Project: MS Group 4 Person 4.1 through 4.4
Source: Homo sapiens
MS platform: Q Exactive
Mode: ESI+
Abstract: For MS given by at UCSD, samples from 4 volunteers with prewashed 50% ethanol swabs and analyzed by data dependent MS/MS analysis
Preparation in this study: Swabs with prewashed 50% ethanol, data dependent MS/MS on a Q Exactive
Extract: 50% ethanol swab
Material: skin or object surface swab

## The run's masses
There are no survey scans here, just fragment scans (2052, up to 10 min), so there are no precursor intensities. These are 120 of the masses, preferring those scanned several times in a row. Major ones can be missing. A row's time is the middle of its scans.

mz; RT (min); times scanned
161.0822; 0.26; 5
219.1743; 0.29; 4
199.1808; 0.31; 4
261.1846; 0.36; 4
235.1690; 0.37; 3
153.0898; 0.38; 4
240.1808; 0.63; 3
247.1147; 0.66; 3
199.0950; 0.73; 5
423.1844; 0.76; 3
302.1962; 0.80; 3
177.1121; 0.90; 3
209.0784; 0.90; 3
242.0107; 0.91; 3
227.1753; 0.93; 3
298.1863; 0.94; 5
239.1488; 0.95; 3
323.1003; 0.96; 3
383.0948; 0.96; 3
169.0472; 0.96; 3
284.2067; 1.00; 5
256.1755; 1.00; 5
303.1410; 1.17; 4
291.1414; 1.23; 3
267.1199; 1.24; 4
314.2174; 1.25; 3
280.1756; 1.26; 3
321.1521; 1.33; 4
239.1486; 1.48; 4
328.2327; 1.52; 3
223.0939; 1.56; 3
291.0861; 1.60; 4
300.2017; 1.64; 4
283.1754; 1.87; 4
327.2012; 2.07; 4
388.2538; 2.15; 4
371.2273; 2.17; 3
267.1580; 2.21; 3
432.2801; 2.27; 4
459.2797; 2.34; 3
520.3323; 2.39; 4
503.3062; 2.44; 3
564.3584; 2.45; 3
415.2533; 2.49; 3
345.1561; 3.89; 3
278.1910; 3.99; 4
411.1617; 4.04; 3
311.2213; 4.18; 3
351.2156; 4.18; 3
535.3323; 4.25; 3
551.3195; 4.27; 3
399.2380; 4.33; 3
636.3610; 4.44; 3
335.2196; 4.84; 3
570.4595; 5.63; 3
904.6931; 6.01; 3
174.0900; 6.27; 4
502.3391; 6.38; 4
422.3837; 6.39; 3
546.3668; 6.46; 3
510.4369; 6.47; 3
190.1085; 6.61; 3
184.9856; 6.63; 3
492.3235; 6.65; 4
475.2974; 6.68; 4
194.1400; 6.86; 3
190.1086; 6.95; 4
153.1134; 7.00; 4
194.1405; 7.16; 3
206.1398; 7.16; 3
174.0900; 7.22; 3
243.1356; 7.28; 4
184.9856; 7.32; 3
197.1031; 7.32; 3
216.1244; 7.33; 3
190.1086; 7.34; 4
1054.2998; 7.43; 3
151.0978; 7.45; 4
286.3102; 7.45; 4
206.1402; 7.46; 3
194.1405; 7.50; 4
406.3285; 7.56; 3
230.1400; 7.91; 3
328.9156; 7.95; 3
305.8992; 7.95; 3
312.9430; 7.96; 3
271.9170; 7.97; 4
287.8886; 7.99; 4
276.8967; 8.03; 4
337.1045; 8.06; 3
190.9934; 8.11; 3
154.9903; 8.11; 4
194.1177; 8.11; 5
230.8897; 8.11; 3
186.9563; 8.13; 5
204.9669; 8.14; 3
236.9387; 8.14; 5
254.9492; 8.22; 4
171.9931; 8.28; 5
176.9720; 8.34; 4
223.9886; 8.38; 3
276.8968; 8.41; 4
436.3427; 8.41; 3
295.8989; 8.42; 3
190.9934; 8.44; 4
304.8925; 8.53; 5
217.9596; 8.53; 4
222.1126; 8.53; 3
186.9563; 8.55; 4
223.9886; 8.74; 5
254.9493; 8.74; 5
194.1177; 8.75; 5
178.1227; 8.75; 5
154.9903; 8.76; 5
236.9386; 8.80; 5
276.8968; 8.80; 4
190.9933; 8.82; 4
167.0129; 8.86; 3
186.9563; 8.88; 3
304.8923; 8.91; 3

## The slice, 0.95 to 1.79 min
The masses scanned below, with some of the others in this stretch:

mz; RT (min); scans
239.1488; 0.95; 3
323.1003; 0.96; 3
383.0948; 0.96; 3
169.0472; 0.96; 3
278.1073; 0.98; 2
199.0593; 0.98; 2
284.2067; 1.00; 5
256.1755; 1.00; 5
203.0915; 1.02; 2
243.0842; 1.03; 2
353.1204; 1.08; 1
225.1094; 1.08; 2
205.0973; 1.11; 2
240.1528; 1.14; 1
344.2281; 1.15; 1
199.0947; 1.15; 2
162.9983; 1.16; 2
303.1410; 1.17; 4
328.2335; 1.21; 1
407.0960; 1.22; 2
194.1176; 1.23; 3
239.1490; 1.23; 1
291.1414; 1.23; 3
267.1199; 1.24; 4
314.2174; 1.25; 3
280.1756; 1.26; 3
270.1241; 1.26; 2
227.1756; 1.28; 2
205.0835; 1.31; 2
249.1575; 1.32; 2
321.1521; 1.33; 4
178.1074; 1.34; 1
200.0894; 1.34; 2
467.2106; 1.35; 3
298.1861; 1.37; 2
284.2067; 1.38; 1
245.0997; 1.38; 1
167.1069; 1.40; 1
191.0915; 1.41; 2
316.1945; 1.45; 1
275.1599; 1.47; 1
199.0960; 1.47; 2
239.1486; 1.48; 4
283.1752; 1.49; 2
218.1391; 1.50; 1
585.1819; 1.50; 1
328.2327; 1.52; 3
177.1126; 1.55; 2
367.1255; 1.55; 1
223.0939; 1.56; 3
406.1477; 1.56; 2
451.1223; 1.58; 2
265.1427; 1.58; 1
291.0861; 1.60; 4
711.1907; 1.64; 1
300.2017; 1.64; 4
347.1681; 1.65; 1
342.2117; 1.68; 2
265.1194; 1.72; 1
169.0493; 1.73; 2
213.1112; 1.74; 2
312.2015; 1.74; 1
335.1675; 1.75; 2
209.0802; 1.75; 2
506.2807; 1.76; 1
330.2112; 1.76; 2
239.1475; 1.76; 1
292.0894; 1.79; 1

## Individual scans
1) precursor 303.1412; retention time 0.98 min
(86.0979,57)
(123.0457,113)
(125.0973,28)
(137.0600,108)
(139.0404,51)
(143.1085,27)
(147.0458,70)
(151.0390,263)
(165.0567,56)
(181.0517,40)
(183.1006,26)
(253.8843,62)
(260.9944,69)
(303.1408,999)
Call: Small ions: 125.0973 C8H13O+. Formula: undetermined. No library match.

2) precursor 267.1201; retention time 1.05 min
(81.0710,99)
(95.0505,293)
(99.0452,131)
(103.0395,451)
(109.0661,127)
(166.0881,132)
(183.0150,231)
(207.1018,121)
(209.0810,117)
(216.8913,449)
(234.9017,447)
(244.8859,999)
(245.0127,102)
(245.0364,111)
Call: Small ions: 103.0395 C4H7O3+, 99.0452 C5H7O2+, 81.0710 C6H9+. Formula: undetermined. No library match.

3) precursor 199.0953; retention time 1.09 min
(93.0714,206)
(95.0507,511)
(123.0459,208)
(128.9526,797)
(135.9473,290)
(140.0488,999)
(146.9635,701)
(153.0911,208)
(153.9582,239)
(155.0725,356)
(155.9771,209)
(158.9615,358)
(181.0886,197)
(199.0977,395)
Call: Ion formula probably C10H15O4+. A better scan would help confirm this. Some main peaks are unassigned, so the spectrum may be mixed.

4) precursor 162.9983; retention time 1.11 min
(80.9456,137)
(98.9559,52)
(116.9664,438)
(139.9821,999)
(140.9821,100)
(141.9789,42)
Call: Reads as inorganic or metal-containing ion. Confidence 0.80.

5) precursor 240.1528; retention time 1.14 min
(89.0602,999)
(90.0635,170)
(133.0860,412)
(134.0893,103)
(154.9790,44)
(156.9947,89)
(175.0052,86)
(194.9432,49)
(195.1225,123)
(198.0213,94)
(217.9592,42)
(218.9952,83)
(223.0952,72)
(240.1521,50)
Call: Likely pentaethylene glycol, OCCOCCOCCOCCOCCO (C10H22O6, [M+H]+). Confidence 0.73. Class: Organooxygen compounds. The selected precursor is its M+1 isotope peak.

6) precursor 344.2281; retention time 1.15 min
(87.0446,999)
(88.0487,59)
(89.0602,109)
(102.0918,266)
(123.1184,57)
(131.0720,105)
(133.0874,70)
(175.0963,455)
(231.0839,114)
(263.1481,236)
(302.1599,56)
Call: Ion formula probably C14H34NO8+. This ion alone may not settle the call. Confidence 0.69.
Annotated peaks:
- 263.1481 C12H23O6+
- 175.0963 C8H15O4+
- 89.0602 C4H9O2+
- 87.0446 C4H7O2+

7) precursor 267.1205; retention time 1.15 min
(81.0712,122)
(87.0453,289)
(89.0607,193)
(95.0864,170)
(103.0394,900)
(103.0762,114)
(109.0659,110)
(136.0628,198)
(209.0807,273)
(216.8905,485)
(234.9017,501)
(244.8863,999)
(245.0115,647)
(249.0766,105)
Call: Small ions: 109.0659 C7H9O+, 103.0762 C5H11O2+, 103.0394 C4H7O3+, 95.0864 C7H11+, 89.0607 C4H9O2+, 87.0453 C4H7O2+. Commonly read as 89.0607 (polyethylene glycol unit), though other structures fit. Formula: undetermined. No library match.

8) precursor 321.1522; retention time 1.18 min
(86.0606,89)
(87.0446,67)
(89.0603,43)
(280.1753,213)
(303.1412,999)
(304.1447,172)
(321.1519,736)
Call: Losses from the precursor: H2O to 303.1412. Small ions: 87.0446 C4H7O2+, 86.0606 C4H8NO+. Ranked ion formulas (unconfirmed): C13H22N4NaO4+ 0.08. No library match.

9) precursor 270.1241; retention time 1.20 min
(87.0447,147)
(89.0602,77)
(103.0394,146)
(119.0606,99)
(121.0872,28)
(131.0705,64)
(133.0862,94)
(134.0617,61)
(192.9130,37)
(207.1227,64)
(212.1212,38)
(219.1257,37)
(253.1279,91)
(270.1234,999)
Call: Small ions: 119.0606 C7H7N2+, 89.0602 C4H9O2+. Commonly read as 89.0602 (polyethylene glycol unit), though other structures fit. Formula: undetermined. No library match.

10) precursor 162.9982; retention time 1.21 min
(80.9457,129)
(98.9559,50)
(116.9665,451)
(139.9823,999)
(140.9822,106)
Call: Reads as inorganic or metal-containing ion. Confidence 0.80.

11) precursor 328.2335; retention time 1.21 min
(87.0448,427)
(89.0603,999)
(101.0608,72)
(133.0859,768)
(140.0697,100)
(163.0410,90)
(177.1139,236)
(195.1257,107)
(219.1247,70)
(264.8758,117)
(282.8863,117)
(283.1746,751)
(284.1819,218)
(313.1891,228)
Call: Ion formula probably C14H34NO7+. Confidence 0.90. Class: Organooxygen compounds.
Annotated peaks:
- 283.1746 C12H27O7+ (C2H7N lost)
- 195.1257 C11H17NO2+•
- 101.0608 C5H9O2+
- 89.0603 C4H9O2+
- 87.0448 C4H7O2+

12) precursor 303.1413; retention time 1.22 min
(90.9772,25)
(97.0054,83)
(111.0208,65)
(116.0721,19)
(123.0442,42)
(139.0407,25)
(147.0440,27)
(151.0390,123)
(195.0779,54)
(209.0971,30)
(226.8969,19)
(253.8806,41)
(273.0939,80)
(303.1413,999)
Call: Likely formula C12H24O7 ([M+Na]+, ion C12H24NaO7+). This ion alone may not settle the call. Confidence 0.73.
Annotated peaks:
- 303.1413 precursor
- 273.0939 C10H18NaO7+ (C2H6 lost)
- 151.0390 C8H7O3+
- 147.0440 C9H7O2+
- 123.0442 C7H7O2+

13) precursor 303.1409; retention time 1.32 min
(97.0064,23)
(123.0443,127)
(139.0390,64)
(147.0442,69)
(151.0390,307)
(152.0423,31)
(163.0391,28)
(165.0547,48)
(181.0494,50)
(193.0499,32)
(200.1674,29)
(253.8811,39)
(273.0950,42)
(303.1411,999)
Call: Likely formula C12H24O7 ([M+Na]+, ion C12H24NaO7+). This ion alone may not settle the call. Confidence 0.92.
Annotated peaks:
- 303.1411 precursor
- 273.0950 C10H18NaO7+ (C2H6 lost)
- 165.0547 C9H9O3+
- 151.0390 C8H7O3+
- 147.0442 C9H7O2+
- 139.0390 C7H7O3+
- 123.0443 C7H7O2+

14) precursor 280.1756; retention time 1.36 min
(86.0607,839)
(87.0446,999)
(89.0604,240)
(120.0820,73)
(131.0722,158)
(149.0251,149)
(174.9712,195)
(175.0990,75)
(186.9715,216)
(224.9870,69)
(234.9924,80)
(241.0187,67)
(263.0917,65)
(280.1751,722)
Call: Ion formula C12H26NO6+; adduct and structure open. This ion alone may not settle the call. Confidence 0.94.
Annotated peaks:
- 280.1751 precursor
- 131.0722 C9H9N+•
- 120.0820 C8H10N+
- 89.0604 C4H9O2+
- 87.0446 C4H7O2+
- 86.0607 C4H8NO+

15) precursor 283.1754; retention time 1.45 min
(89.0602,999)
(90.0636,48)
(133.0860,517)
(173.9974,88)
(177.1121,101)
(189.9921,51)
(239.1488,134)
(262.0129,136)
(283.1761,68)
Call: [M+H]+, C12H26O7, C(O)COCCOCCOCCOCCOCCO, Hexaethylene glycol [level 2]. Compound class: Organic oxygen compounds > Organooxygen compounds.
Annotated peaks:
- 283.1761 precursor
- 239.1488 C10H23O6+ (C2H4O lost)
- 89.0602 C4H9O2+

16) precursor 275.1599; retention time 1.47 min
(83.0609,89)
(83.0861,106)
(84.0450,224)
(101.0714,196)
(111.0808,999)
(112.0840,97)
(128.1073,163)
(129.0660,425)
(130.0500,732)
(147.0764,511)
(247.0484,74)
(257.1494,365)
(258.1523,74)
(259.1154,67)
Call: Likely formula C12H22N2O5 ([M+H]+, ion C12H23N2O5+). Confidence 0.98. Class: Carboxylic acids and derivatives.
Annotated peaks:
- 257.1494 C12H21N2O4+ (H2O lost)
- 147.0764 C5H11N2O3+
- 130.0500 C5H8NO3+
- 129.0660 C5H9N2O2+
- 128.1073 C7H14NO+
- 111.0808 C7H11O+
- 101.0714 C4H9N2O+
- 84.0450 C4H6NO+
- 83.0861 C6H11+
- 83.0609 C4H7N2+

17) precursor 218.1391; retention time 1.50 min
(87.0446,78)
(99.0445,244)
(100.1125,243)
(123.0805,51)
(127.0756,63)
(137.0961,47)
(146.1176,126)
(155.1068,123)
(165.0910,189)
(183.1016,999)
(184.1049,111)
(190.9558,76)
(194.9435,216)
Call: Ion formula C10H20NO4+; adduct and structure open. Confidence 1.00.
Annotated peaks:
- 183.1016 C10H15O3+ (H2O + NH3 lost)
- 165.0910 C10H13O2+ (2 H2O + NH3 lost)
- 155.1068 C9H15O2+ (CH5NO2 lost)
- 137.0961 C9H13O+
- 127.0756 C7H11O2+ (C3H9NO2 lost)
- 123.0805 C8H11O+
- 99.0445 C5H7O2+
- 87.0446 C4H7O2+

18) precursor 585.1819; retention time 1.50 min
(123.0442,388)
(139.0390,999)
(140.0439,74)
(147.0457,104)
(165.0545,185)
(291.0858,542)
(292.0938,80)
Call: Ion formula C26H33O15+; adduct and structure open. Confidence 1.00. Class: Flavonoids.
Annotated peaks:
- 291.0858 C15H15O6+
- 165.0545 C9H9O3+
- 139.0390 C7H7O3+
- 123.0442 C7H7O2+

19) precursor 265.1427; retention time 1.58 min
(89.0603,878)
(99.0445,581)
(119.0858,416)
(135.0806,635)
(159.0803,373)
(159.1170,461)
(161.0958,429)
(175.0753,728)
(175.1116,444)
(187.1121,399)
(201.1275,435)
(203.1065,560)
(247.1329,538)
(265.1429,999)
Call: Ion formula C15H21O4+; adduct and structure open. Confidence 1.00.
Annotated peaks:
- 265.1429 precursor
- 247.1329 C15H19O3+ (H2O lost)
- 203.1065 C13H15O2+ (C2H6O2 lost)
- 201.1275 C14H17O+ (CH2O2 + H2O lost)
- 187.1121 C13H15O+ (C2H6O3 lost)
- 175.1116 C12H15O+ (C3H6O3 lost)
- 175.0753 C11H11O2+ (C4H10O2 lost)
- 161.0958 C11H13O+
- 159.1170 C12H15+
- 159.0803 C11H11O+
- 135.0806 C9H11O+
- 119.0858 C9H11+
- 99.0445 C5H7O2+

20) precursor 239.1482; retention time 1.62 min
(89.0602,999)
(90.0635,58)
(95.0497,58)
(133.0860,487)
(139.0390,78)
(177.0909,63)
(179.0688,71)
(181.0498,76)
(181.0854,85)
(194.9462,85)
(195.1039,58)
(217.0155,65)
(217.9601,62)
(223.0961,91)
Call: [M+H]+ of C10H22O6; a weak lead is pentaethylene glycol, OCCOCCOCCOCCOCCO or something close to it. Confidence 0.58.
Possible structures for C10H22O6 [M+H]+ (probability):
- pentaethylene glycol, OCCOCCOCCOCCOCCO, p=43%
- something else, p=57%
Annotated peaks:
- 95.0497 C6H7O+
- 89.0602 C4H9O2+

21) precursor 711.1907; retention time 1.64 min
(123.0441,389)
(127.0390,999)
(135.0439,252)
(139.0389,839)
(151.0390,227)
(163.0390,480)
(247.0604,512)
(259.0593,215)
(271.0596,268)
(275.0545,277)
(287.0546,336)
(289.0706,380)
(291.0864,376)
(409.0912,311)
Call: Likely formula C35H34O16 ([M+H]+, ion C35H35O16+). Confidence 0.98. Class: Flavonoids.
Possible structures for C35H34O16 [M+H]+ (probability):
- Oc1cc(O)c2c(c1)OC(c1ccc(O)c(O)c1)C(OC1OCC(O)C(O)C1O)C2c1c(O)cc(O)c2c1OC(c1ccc(O)c(O)c1)C(O)C2 (in silico), p=16%
- Oc1cc(O)c2c(c1)OC(c1ccc(O)c(O)c1)C(O)C2c1c(OC2OCC(O)C(O)C2O)cc(O)c2c1OC(c1ccc(O)c(O)c1)C(O)C2, p=6%
- something else, p=78%
Annotated peaks:
- 409.0912 C22H17O8+
- 291.0864 C15H15O6+
- 289.0706 C15H13O6+
- 287.0546 C15H11O6+
- 275.0545 C14H11O6+
- 271.0596 C15H11O5+
- 259.0593 C14H11O5+
- 247.0604 C13H11O5+
- 163.0390 C9H7O3+
- 151.0390 C8H7O3+
- 139.0389 C7H7O3+
- 135.0439 C8H7O2+
- 127.0390 C6H7O3+
- 123.0441 C7H7O2+

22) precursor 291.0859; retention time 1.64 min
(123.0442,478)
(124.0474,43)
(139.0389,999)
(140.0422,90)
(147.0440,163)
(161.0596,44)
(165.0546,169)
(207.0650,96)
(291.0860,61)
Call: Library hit: epicatechin; C15H14O6; [M+H]+; Oc1cc(O)c2c(c1)OC(c1ccc(O)c(O)c1)C(O)C2. Could also be 3`,4,4`,5,7-Pentahydroxyflavan (Oc1cc(O)c2c(c1)OC(c1ccc(O)c(O)c1)CC2O). Compound class: Phenylpropanoids and polyketides > Flavonoids.
Annotated peaks:
- 291.0860 precursor
- 207.0650 C11H11O4+ (C4H4O2 lost)
- 165.0546 C9H9O3+
- 161.0596 C10H9O2+
- 147.0440 C9H7O2+
- 139.0389 C7H7O3+
- 123.0442 C7H7O2+

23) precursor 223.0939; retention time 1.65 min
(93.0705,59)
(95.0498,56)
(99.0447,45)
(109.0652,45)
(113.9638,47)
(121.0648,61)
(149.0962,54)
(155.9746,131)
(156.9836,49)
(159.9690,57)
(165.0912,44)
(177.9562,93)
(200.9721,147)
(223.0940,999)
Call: Ion formula C10H16NaO4+; adduct and structure open. A better scan would help confirm this.

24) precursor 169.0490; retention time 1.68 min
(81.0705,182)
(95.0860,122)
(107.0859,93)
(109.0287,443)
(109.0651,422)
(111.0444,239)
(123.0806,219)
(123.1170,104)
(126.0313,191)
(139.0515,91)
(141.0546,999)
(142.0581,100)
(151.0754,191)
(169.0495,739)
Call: Likely formula C8H8O4 ([M+H]+, ion C8H9O4+). Confidence 0.96.
Possible structures for C8H8O4 [M+H]+ (probability):
- 2,6-Dimethoxyquinone, COC1=CC(=O)C=C(OC)C1=O, p=18%
- 2,5-Dimethoxy-1,4-benzoquinone, COC1=CC(=O)C(OC)=CC1=O, p=14%
- 4,5-dimethoxycyclohexa-3,5-diene-1,2-dione, COC1=CC(=O)C(=O)C=C1OC, p=5%
- 3,5-dimethoxycyclohexa-3,5-diene-1,2-dione, COC1=CC(=O)C(=O)C(OC)=C1, p=4%
- something else, p=59%
Annotated peaks:
- 169.0495 precursor
- 141.0546 C7H9O3+ (CO lost)
- 126.0313 C6H6O3+•
- 111.0444 C6H7O2+ (C2H2O2 lost)
- 109.0287 C6H5O2+ (C2H4O2 lost)
- 81.0705 C6H9+ (C2O4 lost)

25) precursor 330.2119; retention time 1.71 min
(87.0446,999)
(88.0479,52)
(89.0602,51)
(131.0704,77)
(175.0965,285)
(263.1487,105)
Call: Ion formula probably C13H32NO8+. This ion alone may not settle the call. Confidence 0.84.
Annotated peaks:
- 263.1487 C12H23O6+
- 175.0965 C8H15O4+
- 131.0704 C6H11O3+
- 89.0602 C4H9O2+
- 87.0446 C4H7O2+

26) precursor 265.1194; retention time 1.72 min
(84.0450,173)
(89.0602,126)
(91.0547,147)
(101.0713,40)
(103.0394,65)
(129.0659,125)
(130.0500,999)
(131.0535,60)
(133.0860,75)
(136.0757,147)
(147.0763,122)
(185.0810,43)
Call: C13H16N2O4, seen as [M+H]+. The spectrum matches Phenylacetylglutamine, NC(=O)CCC(NC(=O)Cc1ccccc1)C(=O)O (MSI level 2). (Organic acids and derivatives > Carboxylic acids and derivatives).
Annotated peaks:
- 147.0763 C5H11N2O3+
- 136.0757 C8H10NO+
- 130.0500 C5H8NO3+
- 129.0659 C5H9N2O2+
- 101.0713 C4H9N2O+
- 91.0547 C7H7+ benzyl/tropylium
- 84.0450 C4H6NO+

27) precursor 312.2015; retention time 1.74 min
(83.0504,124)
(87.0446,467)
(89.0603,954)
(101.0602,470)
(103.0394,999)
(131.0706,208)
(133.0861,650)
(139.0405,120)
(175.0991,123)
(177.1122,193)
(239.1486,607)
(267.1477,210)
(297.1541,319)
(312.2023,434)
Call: Likely formula C13H26O7 ([M+NH4]+, ion C13H30NO7+). Confidence 0.93.
Annotated peaks:
- 312.2023 precursor
- 239.1486 C10H23O6+ (C3H7NO lost)
- 131.0706 C6H11O3+
- 103.0394 C4H7O3+
- 101.0602 C5H9O2+
- 89.0603 C4H9O2+
- 87.0446 C4H7O2+

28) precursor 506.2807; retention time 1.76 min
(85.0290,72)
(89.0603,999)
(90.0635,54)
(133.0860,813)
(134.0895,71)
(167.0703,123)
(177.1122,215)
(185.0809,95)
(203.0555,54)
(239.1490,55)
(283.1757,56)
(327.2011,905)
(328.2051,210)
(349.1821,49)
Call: Likely formula C20H40O13 ([M+NH4]+, ion C20H44NO13+). Confidence 0.94. Class: Organooxygen compounds.
Possible structures for C20H40O13 [M+NH4]+ (probability):
- OCCOCCOCCOCCOCCOCCOCCOC1OC(CO)C(O)C(O)C1O (in silico), p=20%
- something else, p=80%
Annotated peaks:
- 327.2011 C14H31O8+
- 283.1757 C12H27O7+
- 239.1490 C10H23O6+
- 203.0555 C8H11O6+
- 185.0809 C9H13O4+
- 167.0703 C9H11O3+
- 89.0603 C4H9O2+
- 85.0290 C4H5O2+

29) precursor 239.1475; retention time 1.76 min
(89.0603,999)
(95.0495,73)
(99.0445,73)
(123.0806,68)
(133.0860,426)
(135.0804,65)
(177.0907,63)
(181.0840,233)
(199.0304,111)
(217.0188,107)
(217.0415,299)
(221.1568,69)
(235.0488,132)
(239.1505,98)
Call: Ion formula C10H23O6+; adduct and structure open. May be an in-source fragment. Confidence 1.00.
Annotated peaks:
- 239.1505 precursor
- 135.0804 C9H11O+
- 123.0806 C8H11O+
- 99.0445 C5H7O2+
- 95.0495 C6H7O+
- 89.0603 C4H9O2+

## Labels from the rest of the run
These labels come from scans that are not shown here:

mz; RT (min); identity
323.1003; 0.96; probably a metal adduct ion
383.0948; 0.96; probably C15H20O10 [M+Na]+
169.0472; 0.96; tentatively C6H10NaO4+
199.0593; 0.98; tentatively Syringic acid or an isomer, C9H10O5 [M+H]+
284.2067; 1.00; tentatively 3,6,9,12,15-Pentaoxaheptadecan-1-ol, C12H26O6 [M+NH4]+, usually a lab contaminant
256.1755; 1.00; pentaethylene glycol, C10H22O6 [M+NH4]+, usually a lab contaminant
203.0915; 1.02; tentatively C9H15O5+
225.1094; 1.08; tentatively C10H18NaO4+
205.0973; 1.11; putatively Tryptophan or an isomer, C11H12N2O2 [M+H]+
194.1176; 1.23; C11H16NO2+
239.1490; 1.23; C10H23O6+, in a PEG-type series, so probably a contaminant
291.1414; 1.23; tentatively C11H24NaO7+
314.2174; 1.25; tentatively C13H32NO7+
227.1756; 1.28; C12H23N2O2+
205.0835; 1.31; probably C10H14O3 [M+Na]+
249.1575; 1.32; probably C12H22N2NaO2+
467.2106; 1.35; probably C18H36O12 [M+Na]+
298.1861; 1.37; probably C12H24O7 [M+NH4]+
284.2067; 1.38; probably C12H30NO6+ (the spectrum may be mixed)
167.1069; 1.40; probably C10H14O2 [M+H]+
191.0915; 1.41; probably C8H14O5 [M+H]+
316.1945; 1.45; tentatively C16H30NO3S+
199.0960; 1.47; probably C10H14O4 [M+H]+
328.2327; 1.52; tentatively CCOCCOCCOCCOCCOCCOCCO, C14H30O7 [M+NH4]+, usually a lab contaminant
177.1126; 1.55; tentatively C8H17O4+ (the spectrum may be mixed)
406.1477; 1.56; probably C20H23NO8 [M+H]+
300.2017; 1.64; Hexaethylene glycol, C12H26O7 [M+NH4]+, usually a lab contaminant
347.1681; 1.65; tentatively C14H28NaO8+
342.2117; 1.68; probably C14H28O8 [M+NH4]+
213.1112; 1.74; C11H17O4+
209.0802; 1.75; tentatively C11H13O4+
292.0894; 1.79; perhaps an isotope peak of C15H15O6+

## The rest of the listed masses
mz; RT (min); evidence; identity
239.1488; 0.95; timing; probably [M+H]+ of the molecule that gives 256.1755 (pentaethylene glycol), usually a lab contaminant
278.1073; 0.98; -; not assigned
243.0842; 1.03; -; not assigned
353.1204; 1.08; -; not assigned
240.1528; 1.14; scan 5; perhaps an isotope peak of C10H23O6+
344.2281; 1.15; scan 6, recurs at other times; tentatively C14H34NO8+ (perhaps background, or a peak's tail)
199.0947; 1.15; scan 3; tentatively C10H15O4+ (the spectrum may be mixed)
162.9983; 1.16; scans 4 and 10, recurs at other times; probably an inorganic or metal-containing ion (perhaps background, or a peak's tail)
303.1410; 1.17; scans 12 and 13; probably C12H24O7 [M+Na]+
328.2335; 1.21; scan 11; tentatively C14H34NO7+
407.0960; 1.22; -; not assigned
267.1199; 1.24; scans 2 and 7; not assigned
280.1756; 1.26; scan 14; probably C12H26NO6+
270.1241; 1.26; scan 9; not assigned
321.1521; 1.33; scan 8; not assigned
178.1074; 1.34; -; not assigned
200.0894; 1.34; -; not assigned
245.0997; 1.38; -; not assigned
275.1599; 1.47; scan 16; probably C12H22N2O5 [M+H]+
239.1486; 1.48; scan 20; tentatively pentaethylene glycol or an isomer, C10H22O6 [M+H]+, usually a lab contaminant
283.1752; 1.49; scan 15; putatively Hexaethylene glycol, C12H26O7 [M+H]+, usually a lab contaminant
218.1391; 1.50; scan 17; C10H20NO4+
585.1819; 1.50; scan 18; C26H33O15+
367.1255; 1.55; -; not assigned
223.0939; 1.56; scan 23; probably C10H16NaO4+
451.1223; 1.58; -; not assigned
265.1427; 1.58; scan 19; C15H21O4+
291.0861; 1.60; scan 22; putatively epicatechin or an isomer, C15H14O6 [M+H]+
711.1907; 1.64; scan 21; probably C35H34O16 [M+H]+
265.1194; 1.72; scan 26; putatively Phenylacetylglutamine, C13H16N2O4 [M+H]+
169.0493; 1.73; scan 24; probably C8H8O4 [M+H]+
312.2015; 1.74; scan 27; probably C13H26O7 [M+NH4]+
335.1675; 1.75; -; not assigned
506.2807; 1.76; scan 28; probably C20H40O13 [M+NH4]+
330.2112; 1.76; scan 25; tentatively C13H32NO8+
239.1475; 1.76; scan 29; C10H23O6+, in a PEG-type series, so probably a contaminant

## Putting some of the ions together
- At 1.00 min, 2 masses probably come from one molecule, pentaethylene glycol (C10H22O6), usually a lab contaminant: 256.1755 [M+NH4]+ and 239.1488 [M+H]+.